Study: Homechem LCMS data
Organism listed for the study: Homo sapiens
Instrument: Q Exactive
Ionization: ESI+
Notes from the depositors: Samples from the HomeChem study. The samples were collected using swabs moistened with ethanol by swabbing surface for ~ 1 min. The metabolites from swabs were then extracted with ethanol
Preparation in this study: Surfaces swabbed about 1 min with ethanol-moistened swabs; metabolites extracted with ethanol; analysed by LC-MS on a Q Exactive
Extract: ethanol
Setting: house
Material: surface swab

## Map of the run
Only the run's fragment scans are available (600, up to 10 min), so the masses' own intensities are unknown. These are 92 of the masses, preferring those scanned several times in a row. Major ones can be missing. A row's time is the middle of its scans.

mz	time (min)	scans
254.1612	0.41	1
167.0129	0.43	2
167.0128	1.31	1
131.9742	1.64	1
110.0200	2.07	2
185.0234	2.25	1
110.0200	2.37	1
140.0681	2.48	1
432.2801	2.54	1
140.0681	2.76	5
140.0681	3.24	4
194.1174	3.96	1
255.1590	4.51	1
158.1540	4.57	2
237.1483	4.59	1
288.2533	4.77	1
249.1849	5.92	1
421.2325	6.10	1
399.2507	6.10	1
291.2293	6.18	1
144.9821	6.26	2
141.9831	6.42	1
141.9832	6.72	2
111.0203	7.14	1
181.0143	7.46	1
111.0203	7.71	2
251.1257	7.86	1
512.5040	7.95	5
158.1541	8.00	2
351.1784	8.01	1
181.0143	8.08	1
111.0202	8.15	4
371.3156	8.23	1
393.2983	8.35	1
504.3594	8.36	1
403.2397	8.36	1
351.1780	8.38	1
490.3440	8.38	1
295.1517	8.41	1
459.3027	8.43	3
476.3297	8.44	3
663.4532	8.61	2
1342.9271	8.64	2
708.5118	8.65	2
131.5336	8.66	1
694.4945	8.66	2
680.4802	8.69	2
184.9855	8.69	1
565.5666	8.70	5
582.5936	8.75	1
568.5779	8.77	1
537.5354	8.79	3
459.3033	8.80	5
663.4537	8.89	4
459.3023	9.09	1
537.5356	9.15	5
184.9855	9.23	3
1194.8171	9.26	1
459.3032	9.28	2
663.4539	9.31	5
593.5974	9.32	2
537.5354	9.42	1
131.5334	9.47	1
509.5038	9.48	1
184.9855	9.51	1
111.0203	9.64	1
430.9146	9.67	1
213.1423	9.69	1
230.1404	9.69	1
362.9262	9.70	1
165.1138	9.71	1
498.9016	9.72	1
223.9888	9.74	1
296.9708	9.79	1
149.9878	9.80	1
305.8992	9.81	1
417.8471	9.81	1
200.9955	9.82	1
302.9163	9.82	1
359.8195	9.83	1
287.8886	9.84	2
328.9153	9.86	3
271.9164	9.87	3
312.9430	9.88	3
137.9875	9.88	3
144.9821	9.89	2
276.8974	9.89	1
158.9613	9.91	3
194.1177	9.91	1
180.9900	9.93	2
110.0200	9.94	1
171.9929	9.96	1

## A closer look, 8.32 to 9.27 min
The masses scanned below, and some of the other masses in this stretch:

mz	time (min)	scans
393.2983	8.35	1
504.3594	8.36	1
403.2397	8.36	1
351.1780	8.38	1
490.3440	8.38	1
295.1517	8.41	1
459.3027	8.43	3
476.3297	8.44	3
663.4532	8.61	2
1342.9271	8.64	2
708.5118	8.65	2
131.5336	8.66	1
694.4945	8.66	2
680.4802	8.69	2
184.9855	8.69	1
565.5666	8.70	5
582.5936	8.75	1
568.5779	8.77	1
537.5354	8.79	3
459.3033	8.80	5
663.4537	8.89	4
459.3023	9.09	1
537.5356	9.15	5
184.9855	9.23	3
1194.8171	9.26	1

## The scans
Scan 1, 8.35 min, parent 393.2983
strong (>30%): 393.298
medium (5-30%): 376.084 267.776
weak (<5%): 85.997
Best ion formula, uncertain: C22H42NaO4+. This ion alone may not settle the call.

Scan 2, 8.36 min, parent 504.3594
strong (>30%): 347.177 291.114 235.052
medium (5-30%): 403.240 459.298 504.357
Formula candidates: C30H51NO3P+, score 0.12. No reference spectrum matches.

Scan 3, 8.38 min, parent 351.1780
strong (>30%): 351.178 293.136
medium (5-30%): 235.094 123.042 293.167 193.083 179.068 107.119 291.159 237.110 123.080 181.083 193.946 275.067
C17H28NaO6+; most likely C17H28O6 as [M+Na]+. No structure assigned.
Fragment ions: 123.042 C5H8NaO2+; 123.080 C8H11O+; 179.068 C8H12NaO3+; 181.083 C8H14NaO3+; 193.083 C9H14NaO3+; 235.094 C11H16NaO4+; 237.110 C11H18NaO4+; 291.159 C17H23O4+; 293.136 C14H22NaO5+; 351.178 C17H28NaO6+ precursor

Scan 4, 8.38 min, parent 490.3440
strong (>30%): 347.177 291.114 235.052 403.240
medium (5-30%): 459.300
Precursor loses CH5N to 459.300. Formula candidates: C29H49NO3P+, score 0.14. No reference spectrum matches.

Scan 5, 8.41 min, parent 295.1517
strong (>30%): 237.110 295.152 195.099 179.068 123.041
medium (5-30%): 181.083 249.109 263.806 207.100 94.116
C14H24NaO5+; most likely C14H24O5 as [M+Na]+. No structure assigned.
Fragment ions: 123.041 C5H8NaO2+; 179.068 C8H12NaO3+; 181.083 C8H14NaO3+; 195.099 C9H16NaO3+; 207.100 C10H16NaO3+; 237.110 C11H18NaO4+; 249.109 C12H18NaO4+; 295.152 C14H24NaO5+ precursor
Structure candidates for C14H24O5 [M+Na]+, most likely first: 0.10 CC(CC1COC(C)(C)O1)C1OC(C)(C)OC1C=O; 0.05 CC=CC1OC(C)(C)OC1C(O)C1COC(C)(C)O1; 0.85 other

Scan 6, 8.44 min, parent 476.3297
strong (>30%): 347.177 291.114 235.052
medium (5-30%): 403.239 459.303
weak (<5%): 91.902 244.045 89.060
Tentatively bis(2,4-ditert-butylphenyl) hydrogen phosphite, CC(C)(C)c1ccc(OP(O)Oc2ccc(C(C)(C)C)cc2C(C)(C)C)c(C(C)(C)C)c1 (C28H43O3P, [M+NH4]+).
Fragment ions: 235.052 C12H12O3P+; 291.114 C16H20O3P+; 347.177 C20H28O3P+; 403.239 C24H36O3P+; 459.303 C28H44O3P+
Structure candidates for C28H43O3P [M+NH4]+, most likely first: 0.56 bis(2,4-ditert-butylphenyl) hydrogen phosphite, CC(C)(C)c1ccc(OP(O)Oc2ccc(C(C)(C)C)cc2C(C)(C)C)c(C(C)(C)C)c1; 0.44 other

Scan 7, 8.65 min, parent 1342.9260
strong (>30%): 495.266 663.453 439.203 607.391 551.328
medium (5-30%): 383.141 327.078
Tentatively Tris(2,4-di-tert-butylphenyl)phosphate, CC(C)(C)c1ccc(OP(=O)(Oc2ccc(C(C)(C)C)cc2C(C)(C)C)Oc2ccc(C(C)(C)C)cc2C(C)(C)C)c(C(C)(C)C)c1 (C42H63O4P, [2M+NH4]+). This ion alone may not settle the call.

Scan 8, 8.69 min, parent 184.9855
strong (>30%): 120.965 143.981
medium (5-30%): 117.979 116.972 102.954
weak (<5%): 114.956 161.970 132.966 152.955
Likely inorganic or metal-containing ion.

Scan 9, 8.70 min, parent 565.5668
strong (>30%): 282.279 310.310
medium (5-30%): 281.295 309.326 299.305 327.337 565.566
Likely N-[2-(hexadecanoylamino)ethyl]octadecanamide, CCCCCCCCCCCCCCCCCC(=O)NCCNC(=O)CCCCCCCCCCCCCCC or a close isomer (C36H72N2O2, [M+H]+).
Fragment ions: 281.295 C18H37N2+; 282.279 C18H36NO+; 299.305 C18H39N2O+; 309.326 C20H41N2+; 310.310 C20H40NO+; 327.337 C20H43N2O+; 565.566 C36H73N2O2+ precursor

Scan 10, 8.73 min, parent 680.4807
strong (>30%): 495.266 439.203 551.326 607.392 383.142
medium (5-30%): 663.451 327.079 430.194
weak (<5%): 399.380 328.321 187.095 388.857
Elutes with scan 7, and the two masses fit one molecule, C42H63O4P, as [2M+NH4]+ there and [M+NH4]+ here. [M+NH4]+ of C42H63O4P, probably Tris(2,4-di-tert-butylphenyl)phosphate, CC(C)(C)c1ccc(OP(=O)(Oc2ccc(C(C)(C)C)cc2C(C)(C)C)Oc2ccc(C(C)(C)C)cc2C(C)(C)C)c(C(C)(C)C)c1.
Fragment ions: 383.142 C22H24O4P+; 439.203 C26H32O4P+; 495.266 C30H40O4P+; 551.326 C34H48O4P+; 607.392 C38H56O4P+; 663.451 C42H64O4P+
Structure candidates for C42H63O4P [M+NH4]+, most likely first: 0.83 Tris(2,4-di-tert-butylphenyl)phosphate, CC(C)(C)c1ccc(OP(=O)(Oc2ccc(C(C)(C)C)cc2C(C)(C)C)Oc2ccc(C(C)(C)C)cc2C(C)(C)C)c(C(C)(C)C)c1; 0.17 other

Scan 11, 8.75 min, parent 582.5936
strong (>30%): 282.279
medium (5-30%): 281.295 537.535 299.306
Comes out with scan 9, and the two masses fit one molecule, C36H72N2O2, as [M+H]+ there and [M+NH4]+ here. Tentatively N-[2-(hexadecanoylamino)ethyl]octadecanamide, CCCCCCCCCCCCCCCCCC(=O)NCCNC(=O)CCCCCCCCCCCCCCC or a related isomer (C36H72N2O2, [M+NH4]+).
Fragment ions: 281.295 C18H37N2+; 282.279 C18H36NO+; 299.306 C18H39N2O+; 537.535 C34H69N2O2+

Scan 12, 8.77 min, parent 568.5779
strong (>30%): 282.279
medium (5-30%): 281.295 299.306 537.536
Tentatively N-[2-(hexadecanoylamino)ethyl]heptadecanamide, CCCCCCCCCCCCCCCCC(=O)NCCNC(=O)CCCCCCCCCCCCCCC or a related isomer (C35H70N2O2, [M+NH4]+).
Fragment ions: 281.295 C18H37N2+; 282.279 C18H36NO+; 299.306 C18H39N2O+; 537.536 C34H69N2O2+

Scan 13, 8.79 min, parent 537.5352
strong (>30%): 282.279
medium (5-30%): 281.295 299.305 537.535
Likely N-[2-(hexadecanoylamino)ethyl]hexadecanamide, CCCCCCCCCCCCCCCC(=O)NCCNC(=O)CCCCCCCCCCCCCCC or a close isomer (C34H68N2O2, [M+H]+).
Fragment ions: 281.295 C18H37N2+; 282.279 C18H36NO+; 299.305 C18H39N2O+; 537.535 C34H69N2O2+ precursor

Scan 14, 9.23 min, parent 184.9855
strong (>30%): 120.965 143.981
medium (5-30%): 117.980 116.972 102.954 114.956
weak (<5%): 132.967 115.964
Likely inorganic or metal-containing ion.

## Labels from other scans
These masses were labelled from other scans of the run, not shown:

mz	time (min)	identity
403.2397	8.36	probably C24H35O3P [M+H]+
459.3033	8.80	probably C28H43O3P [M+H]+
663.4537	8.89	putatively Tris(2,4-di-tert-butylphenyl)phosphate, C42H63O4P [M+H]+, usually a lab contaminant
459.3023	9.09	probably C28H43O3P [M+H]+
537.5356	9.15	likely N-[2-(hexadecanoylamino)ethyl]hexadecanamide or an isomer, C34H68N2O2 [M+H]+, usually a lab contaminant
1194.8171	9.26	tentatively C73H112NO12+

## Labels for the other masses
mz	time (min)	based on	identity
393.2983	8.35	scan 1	tentatively C22H42NaO4+
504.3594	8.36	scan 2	unknown
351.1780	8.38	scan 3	probably C17H28O6 [M+Na]+
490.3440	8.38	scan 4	unknown
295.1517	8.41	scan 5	probably C14H24O5 [M+Na]+
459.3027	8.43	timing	probably [M+H]+ of the molecule that gives 476.3297 (C28H43O3P), usually a lab contaminant
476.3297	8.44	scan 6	tentatively bis(2,4-ditert-butylphenyl) hydrogen phosphite, C28H43O3P [M+NH4]+, usually a lab contaminant
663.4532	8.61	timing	probably [M+H]+ of the molecule that gives 680.4802 (likely Tris(2,4-di-tert-butylphenyl)phosphate), usually a lab contaminant
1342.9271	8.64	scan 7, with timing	probably [2M+NH4]+ of the molecule that gives 680.4802 (likely Tris(2,4-di-tert-butylphenyl)phosphate), usually a lab contaminant
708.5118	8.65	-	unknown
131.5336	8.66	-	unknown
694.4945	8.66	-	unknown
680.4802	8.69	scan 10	likely Tris(2,4-di-tert-butylphenyl)phosphate, C42H63O4P [M+NH4]+, usually a lab contaminant
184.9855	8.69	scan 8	probably an inorganic or metal-containing ion
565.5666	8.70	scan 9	likely N-[2-(hexadecanoylamino)ethyl]octadecanamide or an isomer, C36H72N2O2 [M+H]+, usually a lab contaminant
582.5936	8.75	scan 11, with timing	probably [M+NH4]+ of the molecule that gives 565.5666 (likely N-[2-(hexadecanoylamino)ethyl]octadecanamide or an isomer), usually a lab contaminant
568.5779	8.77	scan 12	tentatively N-[2-(hexadecanoylamino)ethyl]heptadecanamide or an isomer, C35H70N2O2 [M+NH4]+, usually a lab contaminant
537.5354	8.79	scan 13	likely N-[2-(hexadecanoylamino)ethyl]hexadecanamide or an isomer, C34H68N2O2 [M+H]+, usually a lab contaminant
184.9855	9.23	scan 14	probably an inorganic or metal-containing ion

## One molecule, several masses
- At 8.44 min, 2 masses probably come from one molecule, tentatively bis(2,4-ditert-butylphenyl) hydrogen phosphite (C28H43O3P), usually a lab contaminant: 476.3297 [M+NH4]+ and 459.3027 [M+H]+.
- At 8.69 min, 3 masses probably come from one molecule, likely Tris(2,4-di-tert-butylphenyl)phosphate (C42H63O4P), usually a lab contaminant: 680.4802 [M+NH4]+, 663.4532 [M+H]+ and 1342.9271 [2M+NH4]+.
- At 8.70 min, 2 masses probably come from one molecule, likely N-[2-(hexadecanoylamino)ethyl]octadecanamide or an isomer (C36H72N2O2), usually a lab contaminant: 565.5666 [M+H]+ and 582.5936 [M+NH4]+.